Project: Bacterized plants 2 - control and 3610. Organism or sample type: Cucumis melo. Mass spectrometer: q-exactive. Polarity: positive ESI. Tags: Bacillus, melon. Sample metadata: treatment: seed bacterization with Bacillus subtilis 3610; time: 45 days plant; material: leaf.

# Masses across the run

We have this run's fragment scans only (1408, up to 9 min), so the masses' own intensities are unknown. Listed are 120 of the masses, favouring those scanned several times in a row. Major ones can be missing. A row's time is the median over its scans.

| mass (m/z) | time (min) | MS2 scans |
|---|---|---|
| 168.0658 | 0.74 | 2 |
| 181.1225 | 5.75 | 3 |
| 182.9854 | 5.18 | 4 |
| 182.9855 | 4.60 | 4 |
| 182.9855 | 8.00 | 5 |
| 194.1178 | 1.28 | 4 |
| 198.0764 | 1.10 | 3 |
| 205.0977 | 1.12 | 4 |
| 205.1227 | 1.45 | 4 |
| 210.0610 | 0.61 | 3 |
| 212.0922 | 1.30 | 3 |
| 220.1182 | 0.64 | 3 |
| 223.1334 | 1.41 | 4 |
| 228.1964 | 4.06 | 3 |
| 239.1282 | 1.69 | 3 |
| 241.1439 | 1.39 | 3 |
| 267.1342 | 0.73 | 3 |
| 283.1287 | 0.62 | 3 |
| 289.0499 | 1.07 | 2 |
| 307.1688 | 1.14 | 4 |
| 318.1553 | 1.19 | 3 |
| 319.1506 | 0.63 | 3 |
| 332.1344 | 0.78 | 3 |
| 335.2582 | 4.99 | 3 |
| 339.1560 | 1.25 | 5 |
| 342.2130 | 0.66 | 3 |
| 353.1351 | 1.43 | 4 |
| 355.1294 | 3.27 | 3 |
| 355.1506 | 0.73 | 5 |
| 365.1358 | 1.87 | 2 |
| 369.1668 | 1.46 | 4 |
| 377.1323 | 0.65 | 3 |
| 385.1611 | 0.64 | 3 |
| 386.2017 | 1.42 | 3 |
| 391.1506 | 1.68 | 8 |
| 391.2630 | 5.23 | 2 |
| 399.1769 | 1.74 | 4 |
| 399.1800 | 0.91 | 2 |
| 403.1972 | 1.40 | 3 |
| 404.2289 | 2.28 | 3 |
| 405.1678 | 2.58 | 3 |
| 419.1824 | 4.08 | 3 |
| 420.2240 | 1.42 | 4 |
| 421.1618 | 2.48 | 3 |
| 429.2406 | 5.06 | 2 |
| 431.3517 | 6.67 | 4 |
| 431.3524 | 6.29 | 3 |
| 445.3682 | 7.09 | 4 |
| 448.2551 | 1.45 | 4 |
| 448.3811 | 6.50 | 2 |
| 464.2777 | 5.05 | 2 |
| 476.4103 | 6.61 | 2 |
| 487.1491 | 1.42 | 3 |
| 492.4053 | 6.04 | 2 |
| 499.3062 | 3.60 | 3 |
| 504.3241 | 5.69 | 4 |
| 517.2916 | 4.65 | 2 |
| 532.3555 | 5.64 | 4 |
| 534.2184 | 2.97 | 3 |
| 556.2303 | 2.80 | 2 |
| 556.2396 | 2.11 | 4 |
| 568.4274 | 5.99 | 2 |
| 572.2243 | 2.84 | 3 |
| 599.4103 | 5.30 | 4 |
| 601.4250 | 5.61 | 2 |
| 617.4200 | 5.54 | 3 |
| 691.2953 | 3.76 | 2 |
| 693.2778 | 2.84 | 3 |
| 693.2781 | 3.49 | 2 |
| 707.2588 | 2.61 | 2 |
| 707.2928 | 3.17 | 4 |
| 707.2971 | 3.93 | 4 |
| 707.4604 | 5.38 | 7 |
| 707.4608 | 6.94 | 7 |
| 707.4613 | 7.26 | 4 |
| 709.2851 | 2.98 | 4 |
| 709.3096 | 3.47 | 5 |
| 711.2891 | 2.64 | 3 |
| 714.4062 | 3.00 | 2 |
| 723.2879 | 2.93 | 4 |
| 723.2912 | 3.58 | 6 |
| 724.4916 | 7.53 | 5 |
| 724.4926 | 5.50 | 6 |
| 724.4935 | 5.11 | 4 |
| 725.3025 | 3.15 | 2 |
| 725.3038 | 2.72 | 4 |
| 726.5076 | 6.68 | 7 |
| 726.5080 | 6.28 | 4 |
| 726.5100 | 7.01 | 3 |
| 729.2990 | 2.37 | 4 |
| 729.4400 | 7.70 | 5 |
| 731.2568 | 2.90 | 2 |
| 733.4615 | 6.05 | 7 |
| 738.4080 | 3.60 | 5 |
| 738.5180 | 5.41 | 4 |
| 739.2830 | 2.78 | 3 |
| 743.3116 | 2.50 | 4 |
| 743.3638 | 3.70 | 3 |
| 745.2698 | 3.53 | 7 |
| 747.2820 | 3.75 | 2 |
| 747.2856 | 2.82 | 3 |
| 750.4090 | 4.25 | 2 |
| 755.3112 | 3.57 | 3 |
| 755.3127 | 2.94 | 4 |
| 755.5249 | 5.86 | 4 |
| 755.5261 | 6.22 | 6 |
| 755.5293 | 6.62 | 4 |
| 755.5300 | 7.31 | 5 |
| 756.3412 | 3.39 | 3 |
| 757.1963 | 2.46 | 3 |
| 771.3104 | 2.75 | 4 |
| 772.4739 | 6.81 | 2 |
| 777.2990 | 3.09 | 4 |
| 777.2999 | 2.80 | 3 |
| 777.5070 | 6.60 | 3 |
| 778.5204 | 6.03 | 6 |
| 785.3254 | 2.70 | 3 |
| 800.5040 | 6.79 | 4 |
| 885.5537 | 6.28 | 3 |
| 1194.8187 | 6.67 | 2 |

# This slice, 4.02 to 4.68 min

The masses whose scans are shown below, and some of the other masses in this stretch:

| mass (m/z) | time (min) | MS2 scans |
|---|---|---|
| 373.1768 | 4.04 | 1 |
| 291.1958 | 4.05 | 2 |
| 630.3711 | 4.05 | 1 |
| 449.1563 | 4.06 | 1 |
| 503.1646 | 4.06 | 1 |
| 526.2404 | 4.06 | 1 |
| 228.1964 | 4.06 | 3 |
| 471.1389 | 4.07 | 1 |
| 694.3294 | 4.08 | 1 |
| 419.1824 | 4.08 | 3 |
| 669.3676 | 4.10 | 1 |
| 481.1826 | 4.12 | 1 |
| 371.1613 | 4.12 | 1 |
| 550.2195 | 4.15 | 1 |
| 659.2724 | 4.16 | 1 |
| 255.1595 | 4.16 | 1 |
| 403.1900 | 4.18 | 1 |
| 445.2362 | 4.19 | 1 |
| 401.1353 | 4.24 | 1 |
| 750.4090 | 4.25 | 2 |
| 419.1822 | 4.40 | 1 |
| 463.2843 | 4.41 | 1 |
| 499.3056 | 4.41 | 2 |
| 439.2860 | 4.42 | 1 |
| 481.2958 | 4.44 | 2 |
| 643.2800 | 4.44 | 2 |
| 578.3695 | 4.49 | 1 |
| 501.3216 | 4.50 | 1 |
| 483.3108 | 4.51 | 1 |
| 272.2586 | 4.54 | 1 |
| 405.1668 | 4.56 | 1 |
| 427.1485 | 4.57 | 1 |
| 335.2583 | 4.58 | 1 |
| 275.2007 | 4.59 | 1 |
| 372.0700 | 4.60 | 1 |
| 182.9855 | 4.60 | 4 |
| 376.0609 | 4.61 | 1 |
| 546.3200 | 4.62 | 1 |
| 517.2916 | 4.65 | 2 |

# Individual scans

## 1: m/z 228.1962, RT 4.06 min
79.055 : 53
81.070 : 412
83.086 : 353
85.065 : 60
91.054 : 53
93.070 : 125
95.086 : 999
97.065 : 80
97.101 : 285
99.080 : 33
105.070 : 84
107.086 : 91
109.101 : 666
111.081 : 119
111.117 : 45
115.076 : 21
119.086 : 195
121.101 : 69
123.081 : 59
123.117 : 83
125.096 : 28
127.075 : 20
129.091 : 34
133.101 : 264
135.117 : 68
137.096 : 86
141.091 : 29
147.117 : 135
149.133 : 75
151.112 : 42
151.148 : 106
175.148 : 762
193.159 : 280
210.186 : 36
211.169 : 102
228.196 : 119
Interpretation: Composition C13H26NO2+; not identified further. Estimated probability 1.00.
Annotated peaks:
- 228.196 precursor
- 211.169 C13H23O2+ (NH3 lost)
- 193.159 C13H21O+ (H2O + NH3 lost)
- 175.148 C13H19+ (2 H2O + NH3 lost)
- 151.148 C11H19+ (C2H7NO2 lost)
- 151.112 C10H15O+
- 149.133 C11H17+
- 147.117 C11H15+
- 135.117 C10H15+
- 133.101 C10H13+
- 123.117 C9H15+
- 123.081 C8H11O+
- 121.101 C9H13+
- 119.086 C9H11+
- 111.117 C8H15+
- 111.081 C7H11O+
- 109.101 C8H13+
- 107.086 C8H11+
- 105.070 C8H9+
- 97.101 C7H13+
- 97.065 C6H9O+
- 95.086 C7H11+
- 93.070 C7H9+
- 91.054 C7H7+
- 85.065 C5H9O+
- 83.086 C6H11+
- 81.070 C6H9+
- 79.055 C6H7+

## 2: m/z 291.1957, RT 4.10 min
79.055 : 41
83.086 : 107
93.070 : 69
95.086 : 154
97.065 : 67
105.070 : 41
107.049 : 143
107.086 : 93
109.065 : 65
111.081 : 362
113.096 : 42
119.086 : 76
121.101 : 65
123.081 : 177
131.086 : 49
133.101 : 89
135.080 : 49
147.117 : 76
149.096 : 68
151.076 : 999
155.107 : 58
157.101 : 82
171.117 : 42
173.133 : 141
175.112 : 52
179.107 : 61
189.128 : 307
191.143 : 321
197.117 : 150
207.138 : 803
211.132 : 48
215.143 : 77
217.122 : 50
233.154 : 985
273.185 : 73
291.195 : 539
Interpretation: Composition C18H27O3+; not identified further. Possibly formed in the source. Estimated probability 0.99.
Annotated peaks:
- 291.195 precursor
- 273.185 C18H25O2+ (H2O lost)
- 233.154 C15H21O2+ (C3H6O lost)
- 217.122 C14H17O2+ (C4H10O lost)
- 215.143 C15H19O+ (C3H8O2 lost)
- 207.138 C13H19O2+ (C5H8O lost)
- 197.117 C11H17O3+ (C7H10 lost)
- 191.143 C13H19O+
- 189.128 C13H17O+
- 179.107 C11H15O2+
- 175.112 C12H15O+
- 173.133 C13H17+
- 171.117 C13H15+
- 157.101 C12H13+
- 155.107 C9H15O2+
- 151.076 C9H11O2+
- 149.096 C10H13O+
- 147.117 C11H15+
- 135.080 C9H11O+
- 133.101 C10H13+
- 131.086 C10H11+
- 123.081 C8H11O+
- 121.101 C9H13+
- 119.086 C9H11+
- 113.096 C7H13O+
- 111.081 C7H11O+
- 109.065 C7H9O+
- 107.086 C8H11+
- 107.049 C7H7O+
- 105.070 C8H9+
- 97.065 C6H9O+
- 95.086 C7H11+
- 93.070 C7H9+
- 83.086 C6H11+
- 79.055 C6H7+

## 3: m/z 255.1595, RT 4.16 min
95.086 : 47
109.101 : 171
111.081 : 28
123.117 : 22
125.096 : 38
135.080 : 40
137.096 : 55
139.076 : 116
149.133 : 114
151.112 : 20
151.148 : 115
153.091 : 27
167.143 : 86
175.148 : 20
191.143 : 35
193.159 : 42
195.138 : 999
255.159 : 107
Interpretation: Composition C14H23O4+; not identified further. Estimated probability 0.99.
Annotated peaks:
- 255.159 precursor
- 195.138 C12H19O2+ (C2H4O2 lost)
- 193.159 C13H21O+ (CH2O3 lost)
- 167.143 C11H19O+ (C3H4O3 lost)
- 151.148 C11H19+
- 149.133 C11H17+
- 139.076 C8H11O2+
- 137.096 C9H13O+
- 135.080 C9H11O+
- 109.101 C8H13+
- 95.086 C7H11+

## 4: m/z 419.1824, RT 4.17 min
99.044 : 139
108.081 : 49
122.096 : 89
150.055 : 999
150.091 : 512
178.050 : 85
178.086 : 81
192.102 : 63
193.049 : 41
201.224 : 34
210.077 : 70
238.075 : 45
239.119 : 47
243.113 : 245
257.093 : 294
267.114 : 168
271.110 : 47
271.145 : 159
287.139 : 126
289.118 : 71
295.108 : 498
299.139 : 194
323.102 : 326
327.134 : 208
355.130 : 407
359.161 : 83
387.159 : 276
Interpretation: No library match. Tentative formulas, best first: C21H27N2O7+, score 0.24. Fragments with one fitting formula: 150.091 C9H12NO+, 122.096 C8H12N+, 99.044 C5H7O2+.

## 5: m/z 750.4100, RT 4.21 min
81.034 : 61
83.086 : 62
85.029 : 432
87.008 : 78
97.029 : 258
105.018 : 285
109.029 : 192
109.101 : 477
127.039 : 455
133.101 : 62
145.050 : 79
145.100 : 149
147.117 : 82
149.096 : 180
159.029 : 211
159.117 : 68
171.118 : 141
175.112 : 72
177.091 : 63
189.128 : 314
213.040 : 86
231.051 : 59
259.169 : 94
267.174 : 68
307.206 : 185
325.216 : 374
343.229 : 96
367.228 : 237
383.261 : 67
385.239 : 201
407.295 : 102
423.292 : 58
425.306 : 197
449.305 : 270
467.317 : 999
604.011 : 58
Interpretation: C39H60NO13+; most likely C39H56O13 as [M+NH4]+. No structure assigned. Estimated probability 0.80.
Annotated peaks:
- 467.317 C30H43O4+
- 449.305 C30H41O3+
- 425.306 C28H41O3+
- 423.292 C28H39O3+
- 407.295 C28H39O2+
- 385.239 C24H33O4+
- 367.228 C24H31O3+
- 325.216 C22H29O2+
- 307.206 C22H27O+
- 267.174 C19H23O+
- 259.169 C17H23O2+
- 231.051 C9H11O7+
- 213.040 C9H9O6+
- 189.128 C13H17O+
- 177.091 C11H13O2+
- 175.112 C12H15O+
- 159.117 C12H15+
- 159.029 C6H7O5+
- 149.096 C10H13O+
- 147.117 C11H15+
- 145.100 C11H13+
- 145.050 C6H9O4+
- 133.101 C10H13+
- 127.039 C6H7O3+
- 109.101 C8H13+
- 109.029 C6H5O2+
- 105.018 C3H5O4+
- 97.029 C5H5O2+
- 87.008 C3H3O3+
- 85.029 C4H5O2+
- 83.086 C6H11+
- 81.034 C5H5O+
Candidates for C39H56O13 [M+NH4]+, with the chance of each:
- CC(C)=CC1CC(C)(O)C2C(CC3(C)C4CC=C5C(CC(OC6OC(COC(=O)CC(=O)O)C(O)C(O)C6O)C(=O)C5(C)C)C4(C)C(=O)CC23C)O1 (in silico) (17%)
- something else (83%)

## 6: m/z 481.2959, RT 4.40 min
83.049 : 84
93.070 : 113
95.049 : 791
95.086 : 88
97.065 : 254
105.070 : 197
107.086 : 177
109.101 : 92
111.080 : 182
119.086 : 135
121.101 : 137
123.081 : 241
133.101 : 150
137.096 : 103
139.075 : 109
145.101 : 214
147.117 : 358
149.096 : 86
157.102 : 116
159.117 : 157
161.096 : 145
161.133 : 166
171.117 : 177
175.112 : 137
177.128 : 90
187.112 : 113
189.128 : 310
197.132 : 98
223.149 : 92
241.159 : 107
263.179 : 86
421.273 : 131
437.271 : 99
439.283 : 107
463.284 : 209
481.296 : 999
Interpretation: Composition C30H41O5+; not identified further. Estimated probability 1.00.
Annotated peaks:
- 481.296 precursor
- 463.284 C30H39O4+ (H2O lost)
- 439.283 C28H39O4+ (C2H2O lost)
- 437.271 C28H37O4+ (C2H4O lost)
- 421.273 C28H37O3+ (C2H4O2 lost)
- 263.179 C20H23+
- 241.159 C17H21O+
- 223.149 C17H19+
- 197.132 C15H17+
- 189.128 C13H17O+
- 187.112 C13H15O+
- 177.128 C12H17O+
- 175.112 C12H15O+
- 171.117 C13H15+
- 161.133 C12H17+
- 161.096 C11H13O+
- 159.117 C12H15+
- 157.102 C12H13+
- 149.096 C10H13O+
- 147.117 C11H15+
- 145.101 C11H13+
- 139.075 C8H11O2+
- 137.096 C9H13O+
- 133.101 C10H13+
- 123.081 C8H11O+
- 121.101 C9H13+
- 119.086 C9H11+
- 111.080 C7H11O+
- 109.101 C8H13+
- 107.086 C8H11+
- 105.070 C8H9+
- 97.065 C6H9O+
- 95.086 C7H11+
- 95.049 C6H7O+
- 93.070 C7H9+
- 83.049 C5H7O+

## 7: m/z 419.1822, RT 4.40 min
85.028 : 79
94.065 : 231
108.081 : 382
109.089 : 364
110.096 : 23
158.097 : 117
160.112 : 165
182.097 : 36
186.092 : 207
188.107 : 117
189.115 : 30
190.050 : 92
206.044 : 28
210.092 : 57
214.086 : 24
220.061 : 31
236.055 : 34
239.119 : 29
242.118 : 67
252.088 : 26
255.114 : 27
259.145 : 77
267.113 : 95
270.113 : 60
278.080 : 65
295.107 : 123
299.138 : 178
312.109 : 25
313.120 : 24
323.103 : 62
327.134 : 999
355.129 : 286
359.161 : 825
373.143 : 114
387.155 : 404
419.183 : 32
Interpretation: Ion formula probably C21H27N2O7+. Estimated probability 0.68.
Annotated peaks:
- 419.183 precursor
- 387.155 C20H23N2O6+ (CH4O lost)
- 359.161 C19H23N2O5+ (C2H4O2 lost)
- 355.129 C19H19N2O5+
- 327.134 C18H19N2O4+ (C3H8O3 lost)
- 323.103 C18H15N2O4+
- 299.138 C14H21NO6+•
- 270.113 C16H16NO3+
- 267.113 C16H15N2O2+
- 259.145 C15H19N2O2+
- 242.118 C15H16NO2+
- 210.092 C14H12NO+
- 190.050 C10H8NO3+
- 188.107 C12H14NO+
- 186.092 C12H12NO+
- 160.112 C11H14N+
- 158.097 C11H12N+
- 108.081 C7H10N+
- 94.065 C6H8N+
- 85.028 C4H5O2+

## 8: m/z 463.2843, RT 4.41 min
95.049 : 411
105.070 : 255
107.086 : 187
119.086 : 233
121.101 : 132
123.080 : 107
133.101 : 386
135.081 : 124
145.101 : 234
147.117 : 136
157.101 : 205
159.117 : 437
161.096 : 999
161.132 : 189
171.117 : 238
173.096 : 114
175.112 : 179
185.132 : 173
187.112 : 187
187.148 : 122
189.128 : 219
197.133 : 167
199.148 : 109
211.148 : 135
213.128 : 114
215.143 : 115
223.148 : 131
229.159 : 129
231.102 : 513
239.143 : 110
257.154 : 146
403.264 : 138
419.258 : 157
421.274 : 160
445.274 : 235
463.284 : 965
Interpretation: Composition C30H39O4+; not identified further. Estimated probability 0.90.
Annotated peaks:
- 463.284 precursor
- 445.274 C30H37O3+ (H2O lost)
- 421.274 C28H37O3+ (C2H2O lost)
- 419.258 C28H35O3+ (C2H4O lost)
- 403.264 C28H35O2+ (C2H4O2 lost)
- 257.154 C17H21O2+
- 239.143 C17H19O+
- 231.102 C14H15O3+
- 229.159 C16H21O+
- 223.148 C17H19+
- 215.143 C15H19O+
- 213.128 C15H17O+
- 211.148 C16H19+
- 199.148 C15H19+
- 197.133 C15H17+
- 189.128 C13H17O+
- 187.148 C14H19+
- 187.112 C13H15O+
- 185.132 C14H17+
- 175.112 C12H15O+
- 173.096 C12H13O+
- 171.117 C13H15+
- 161.132 C12H17+
- 161.096 C11H13O+
- 159.117 C12H15+
- 157.101 C12H13+
- 147.117 C11H15+
- 145.101 C11H13+
- 135.081 C9H11O+
- 133.101 C10H13+
- 123.080 C8H11O+
- 121.101 C9H13+
- 119.086 C9H11+
- 107.086 C8H11+
- 105.070 C8H9+
- 95.049 C6H7O+

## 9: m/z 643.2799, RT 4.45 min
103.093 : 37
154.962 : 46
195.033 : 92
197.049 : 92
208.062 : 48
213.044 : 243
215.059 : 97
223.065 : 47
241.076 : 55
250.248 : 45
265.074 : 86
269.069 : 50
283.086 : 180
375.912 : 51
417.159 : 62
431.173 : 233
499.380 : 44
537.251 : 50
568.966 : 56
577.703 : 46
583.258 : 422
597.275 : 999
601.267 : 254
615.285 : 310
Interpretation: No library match. No confident formula. Mass differences fit CO to 615.285, CH2O2 to 597.275, C2H4O2 to 583.258.

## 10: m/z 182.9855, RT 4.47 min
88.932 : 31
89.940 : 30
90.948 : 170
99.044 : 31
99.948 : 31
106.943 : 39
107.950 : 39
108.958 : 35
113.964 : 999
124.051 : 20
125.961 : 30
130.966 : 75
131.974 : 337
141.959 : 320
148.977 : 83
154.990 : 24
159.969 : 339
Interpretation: Likely inorganic or metal-containing ion. Estimated probability 0.80.

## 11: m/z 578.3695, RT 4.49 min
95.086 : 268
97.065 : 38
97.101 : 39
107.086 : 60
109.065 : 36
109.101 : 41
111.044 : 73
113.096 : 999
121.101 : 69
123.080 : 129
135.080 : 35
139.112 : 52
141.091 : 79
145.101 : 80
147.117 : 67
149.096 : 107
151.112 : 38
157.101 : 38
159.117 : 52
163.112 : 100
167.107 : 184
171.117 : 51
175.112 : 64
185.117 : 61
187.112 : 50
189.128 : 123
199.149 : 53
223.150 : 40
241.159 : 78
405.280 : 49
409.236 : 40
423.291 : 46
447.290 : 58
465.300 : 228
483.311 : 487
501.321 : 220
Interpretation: [M+NH4]+ of C32H48O8. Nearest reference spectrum Dihydrocucurbitacin b, CC(=O)OC(C)(C)CCC(=O)C(C)(O)C1C(O)CC2(C)C3CC=C4C(CC(O)C(=O)C4(C)C)C3(C)C(=O)CC12C; the fit is partial, so an isomer is as likely.
Annotated peaks:
- 501.321 C30H45O6+ (C2H7NO2 lost)
- 483.311 C30H43O5+
- 465.300 C30H41O4+
- 447.290 C30H39O3+
- 199.149 C15H19+
- 189.128 C13H17O+
- 187.112 C13H15O+
- 185.117 C10H17O3+
- 175.112 C12H15O+
- 171.117 C13H15+
- 167.107 C10H15O2+
- 163.112 C11H15O+
- 159.117 C12H15+
- 157.101 C12H13+
- 149.096 C10H13O+
- 147.117 C11H15+
- 145.101 C11H13+
- 141.091 C8H13O2+
- 139.112 C9H15O+
- 135.080 C9H11O+
- 123.080 C8H11O+
- 121.101 C9H13+
- 113.096 C7H13O+
- 111.044 C6H7O2+
- 109.101 C8H13+
- 109.065 C7H9O+
- 107.086 C8H11+
- 97.101 C7H13+
- 97.065 C6H9O+
- 95.086 C7H11+

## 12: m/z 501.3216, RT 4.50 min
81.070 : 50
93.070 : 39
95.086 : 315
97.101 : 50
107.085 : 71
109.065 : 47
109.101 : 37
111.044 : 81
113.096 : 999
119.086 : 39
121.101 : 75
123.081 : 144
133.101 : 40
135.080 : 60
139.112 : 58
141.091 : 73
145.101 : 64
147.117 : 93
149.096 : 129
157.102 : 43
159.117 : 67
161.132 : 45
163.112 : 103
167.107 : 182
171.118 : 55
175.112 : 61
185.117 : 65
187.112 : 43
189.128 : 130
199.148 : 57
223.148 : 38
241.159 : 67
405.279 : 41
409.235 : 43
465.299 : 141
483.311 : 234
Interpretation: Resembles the [M+H-H2O]+ spectrum of Cucurbitacin IIb (CC(C)(O)CCC(=O)C(C)(O)C1C(O)CC2(C)C3CC=C4C(CC(O)C(O)C4(C)C)C3(C)C(=O)CC12C, m/z 503.3367); the precursor differs by -H2. (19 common, 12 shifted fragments) That gives C30H45O6+. Treat the relationship as a lead only.
Annotated peaks:
- 483.311 C30H43O5+ (H2O lost)
- 465.299 C30H41O4+ (2 H2O lost)
- 241.159 C17H21O+
- 189.128 C13H17O+
- 187.112 C13H15O+
- 185.117 C10H17O3+
- 175.112 C12H15O+
- 171.118 C13H15+
- 167.107 C10H15O2+
- 163.112 C11H15O+
- 159.117 C12H15+
- 157.102 C12H13+
- 149.096 C10H13O+
- 141.091 C8H13O2+
- 139.112 C9H15O+
- 135.080 C9H11O+
- 133.101 C10H13+
- 123.081 C8H11O+
- 121.101 C9H13+
- 119.086 C9H11+
- 113.096 C7H13O+
- 111.044 C6H7O2+
- 109.101 C8H13+
- 109.065 C7H9O+
- 107.085 C8H11+
- 95.086 C7H11+
- 93.070 C7H9+

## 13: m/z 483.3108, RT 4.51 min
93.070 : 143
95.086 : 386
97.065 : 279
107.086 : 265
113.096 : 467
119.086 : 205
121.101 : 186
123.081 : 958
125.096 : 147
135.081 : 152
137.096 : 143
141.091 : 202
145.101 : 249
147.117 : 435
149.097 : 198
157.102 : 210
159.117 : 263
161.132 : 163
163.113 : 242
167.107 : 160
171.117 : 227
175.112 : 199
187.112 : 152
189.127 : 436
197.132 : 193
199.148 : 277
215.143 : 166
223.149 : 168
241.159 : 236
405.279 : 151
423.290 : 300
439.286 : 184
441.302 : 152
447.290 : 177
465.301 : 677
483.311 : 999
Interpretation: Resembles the [M+H-2H2O]+ spectrum of Cucurbitacin D (CC(C)(O)C=CC(=O)C(C)(O)C1C(O)CC2(C)C3CC=C4C(CC(O)C(=O)C4(C)C)C3(C)C(=O)CC12C, m/z 481.2949); the precursor differs by +H2. 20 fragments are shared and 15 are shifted. Ion formula C30H43O5+. The formula is firmer than the structure.
Annotated peaks:
- 483.311 precursor
- 465.301 C30H41O4+ (H2O lost)
- 447.290 C30H39O3+ (2 H2O lost)
- 439.286 C28H39O4+ (C2H4O lost)
- 423.290 C28H39O3+ (C2H4O2 lost)
- 405.279 C28H37O2+ (C2H6O3 lost)
- 241.159 C17H21O+
- 223.149 C17H19+
- 199.148 C15H19+
- 197.132 C15H17+
- 189.127 C13H17O+
- 187.112 C13H15O+
- 175.112 C12H15O+
- 171.117 C13H15+
- 167.107 C10H15O2+
- 163.113 C11H15O+
- 161.132 C12H17+
- 159.117 C12H15+
- 157.102 C12H13+
- 149.097 C10H13O+
- 147.117 C11H15+
- 145.101 C11H13+
- 141.091 C8H13O2+
- 137.096 C9H13O+
- 135.081 C9H11O+
- 125.096 C8H13O+
- 123.081 C8H11O+
- 121.101 C9H13+
- 119.086 C9H11+
- 113.096 C7H13O+
- 107.086 C8H11+
- 97.065 C6H9O+
- 95.086 C7H11+
- 93.070 C7H9+

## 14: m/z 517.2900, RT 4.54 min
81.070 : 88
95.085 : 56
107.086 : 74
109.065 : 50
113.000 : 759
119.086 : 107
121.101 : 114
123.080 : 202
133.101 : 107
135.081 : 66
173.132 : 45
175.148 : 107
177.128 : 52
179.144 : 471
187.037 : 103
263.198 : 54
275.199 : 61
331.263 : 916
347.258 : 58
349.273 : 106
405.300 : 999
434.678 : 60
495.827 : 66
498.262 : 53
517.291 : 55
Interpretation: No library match. No confident formula. Fragments with one fitting formula: 135.081 C9H11O+, 133.101 C10H13+, 123.080 C8H11O+, 121.101 C9H13+, 119.086 C9H11+, 107.086 C8H11+, 95.085 C7H11+, 81.070 C6H9+.

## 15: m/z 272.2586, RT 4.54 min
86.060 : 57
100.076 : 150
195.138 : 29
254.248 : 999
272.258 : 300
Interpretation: C16H34NO2+; most likely C16H33NO2 as [M+H]+. No structure assigned. Estimated probability 0.81.
Annotated peaks:
- 272.258 precursor
- 254.248 C16H32NO+ (H2O lost)
- 100.076 C5H10NO+
- 86.060 C4H8NO+
Candidates for C16H33NO2 [M+H]+, with the chance of each:
- CCCCCCCCCCCCN1CCOC(O)C1 (in silico) (11%)
- something else (89%)

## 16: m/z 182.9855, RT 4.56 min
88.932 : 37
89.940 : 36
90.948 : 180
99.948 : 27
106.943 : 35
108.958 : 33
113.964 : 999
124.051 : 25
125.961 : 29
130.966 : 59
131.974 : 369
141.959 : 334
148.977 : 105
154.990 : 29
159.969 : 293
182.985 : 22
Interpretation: Likely inorganic or metal-containing ion. Estimated probability 0.80.

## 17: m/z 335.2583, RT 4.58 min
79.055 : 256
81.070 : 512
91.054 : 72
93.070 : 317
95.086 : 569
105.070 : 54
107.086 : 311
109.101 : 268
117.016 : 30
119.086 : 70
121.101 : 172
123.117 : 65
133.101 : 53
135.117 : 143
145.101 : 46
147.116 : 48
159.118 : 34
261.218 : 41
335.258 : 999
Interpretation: Composition C21H35O3+; not identified further. Estimated probability 1.00.
Annotated peaks:
- 335.258 precursor
- 159.118 C12H15+
- 147.116 C11H15+
- 145.101 C11H13+
- 135.117 C10H15+
- 133.101 C10H13+
- 123.117 C9H15+
- 121.101 C9H13+
- 119.086 C9H11+
- 109.101 C8H13+
- 107.086 C8H11+
- 105.070 C8H9+
- 95.086 C7H11+
- 93.070 C7H9+
- 91.054 C7H7+
- 81.070 C6H9+
- 79.055 C6H7+

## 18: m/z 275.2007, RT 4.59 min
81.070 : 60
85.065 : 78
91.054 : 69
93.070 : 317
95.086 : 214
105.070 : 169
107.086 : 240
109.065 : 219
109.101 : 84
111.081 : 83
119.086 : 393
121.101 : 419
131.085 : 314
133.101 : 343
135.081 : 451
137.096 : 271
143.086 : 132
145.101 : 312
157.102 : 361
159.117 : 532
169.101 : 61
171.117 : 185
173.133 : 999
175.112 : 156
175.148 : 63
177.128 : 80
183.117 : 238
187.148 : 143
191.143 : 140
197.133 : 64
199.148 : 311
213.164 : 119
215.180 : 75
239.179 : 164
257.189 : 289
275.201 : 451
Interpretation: Composition C18H27O2+; not identified further. Estimated probability 1.00.
Annotated peaks:
- 275.201 precursor
- 239.179 C18H23+ (2 H2O lost)
- 215.180 C16H23+ (C2H4O2 lost)
- 213.164 C16H21+ (C2H6O2 lost)
- 199.148 C15H19+ (C3H8O2 lost)
- 197.133 C15H17+
- 191.143 C13H19O+ (C5H8O lost)
- 187.148 C14H19+ (C4H8O2 lost)
- 177.128 C12H17O+ (C6H10O lost)
- 175.148 C13H19+
- 175.112 C12H15O+
- 173.133 C13H17+
- 171.117 C13H15+
- 159.117 C12H15+
- 157.102 C12H13+
- 145.101 C11H13+
- 143.086 C11H11+
- 137.096 C9H13O+
- 135.081 C9H11O+
- 133.101 C10H13+
- 131.085 C10H11+
- 121.101 C9H13+
- 119.086 C9H11+
- 111.081 C7H11O+
- 109.101 C8H13+
- 109.065 C7H9O+
- 107.086 C8H11+
- 105.070 C8H9+
- 95.086 C7H11+
- 93.070 C7H9+
- 91.054 C7H7+
- 85.065 C5H9O+
- 81.070 C6H9+

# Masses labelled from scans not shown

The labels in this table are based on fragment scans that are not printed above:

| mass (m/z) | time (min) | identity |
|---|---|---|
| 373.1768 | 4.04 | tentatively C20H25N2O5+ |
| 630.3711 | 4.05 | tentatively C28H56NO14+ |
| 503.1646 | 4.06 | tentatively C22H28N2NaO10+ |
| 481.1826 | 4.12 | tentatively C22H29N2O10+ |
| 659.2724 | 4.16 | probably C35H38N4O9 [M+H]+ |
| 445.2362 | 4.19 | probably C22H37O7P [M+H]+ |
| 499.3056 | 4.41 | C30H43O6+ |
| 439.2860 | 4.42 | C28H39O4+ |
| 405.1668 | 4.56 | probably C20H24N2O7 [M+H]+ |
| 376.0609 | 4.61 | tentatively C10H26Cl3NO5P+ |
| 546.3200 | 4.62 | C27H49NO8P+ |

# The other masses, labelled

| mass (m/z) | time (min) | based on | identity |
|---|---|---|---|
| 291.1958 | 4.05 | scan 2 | C18H27O3+ |
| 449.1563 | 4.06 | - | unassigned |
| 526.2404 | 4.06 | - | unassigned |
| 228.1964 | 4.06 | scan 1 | C13H26NO2+ |
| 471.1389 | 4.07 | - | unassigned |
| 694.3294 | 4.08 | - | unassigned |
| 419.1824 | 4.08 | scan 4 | unassigned |
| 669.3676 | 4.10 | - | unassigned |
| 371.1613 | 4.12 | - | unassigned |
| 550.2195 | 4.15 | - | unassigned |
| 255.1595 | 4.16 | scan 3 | C14H23O4+ |
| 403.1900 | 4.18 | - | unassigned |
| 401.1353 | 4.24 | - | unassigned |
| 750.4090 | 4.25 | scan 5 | probably C39H56O13 [M+NH4]+ |
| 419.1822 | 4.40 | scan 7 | tentatively C21H27N2O7+ |
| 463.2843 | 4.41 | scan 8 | C30H39O4+ |
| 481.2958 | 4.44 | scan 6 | C30H41O5+ |
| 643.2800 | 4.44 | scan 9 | unassigned |
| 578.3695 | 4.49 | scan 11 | tentatively Dihydrocucurbitacin b or an isomer, C32H48O8 [M+NH4]+ |
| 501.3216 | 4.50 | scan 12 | C30H45O6+ |
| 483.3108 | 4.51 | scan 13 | C30H43O5+ |
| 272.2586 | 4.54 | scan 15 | probably C16H33NO2 [M+H]+ |
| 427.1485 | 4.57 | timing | probably [M+Na]+ of the molecule that gives 405.1668 (C20H24N2O7) |
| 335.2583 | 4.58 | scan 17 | C21H35O3+ |
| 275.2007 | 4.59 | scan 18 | C18H27O2+ |
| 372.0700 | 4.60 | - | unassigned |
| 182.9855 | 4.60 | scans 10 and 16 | probably an inorganic or metal-containing ion |
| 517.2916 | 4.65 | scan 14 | unassigned |

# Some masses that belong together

- At 4.56 min, 2 masses probably come from one molecule, C20H24N2O7: 405.1668 [M+H]+ and 427.1485 [M+Na]+.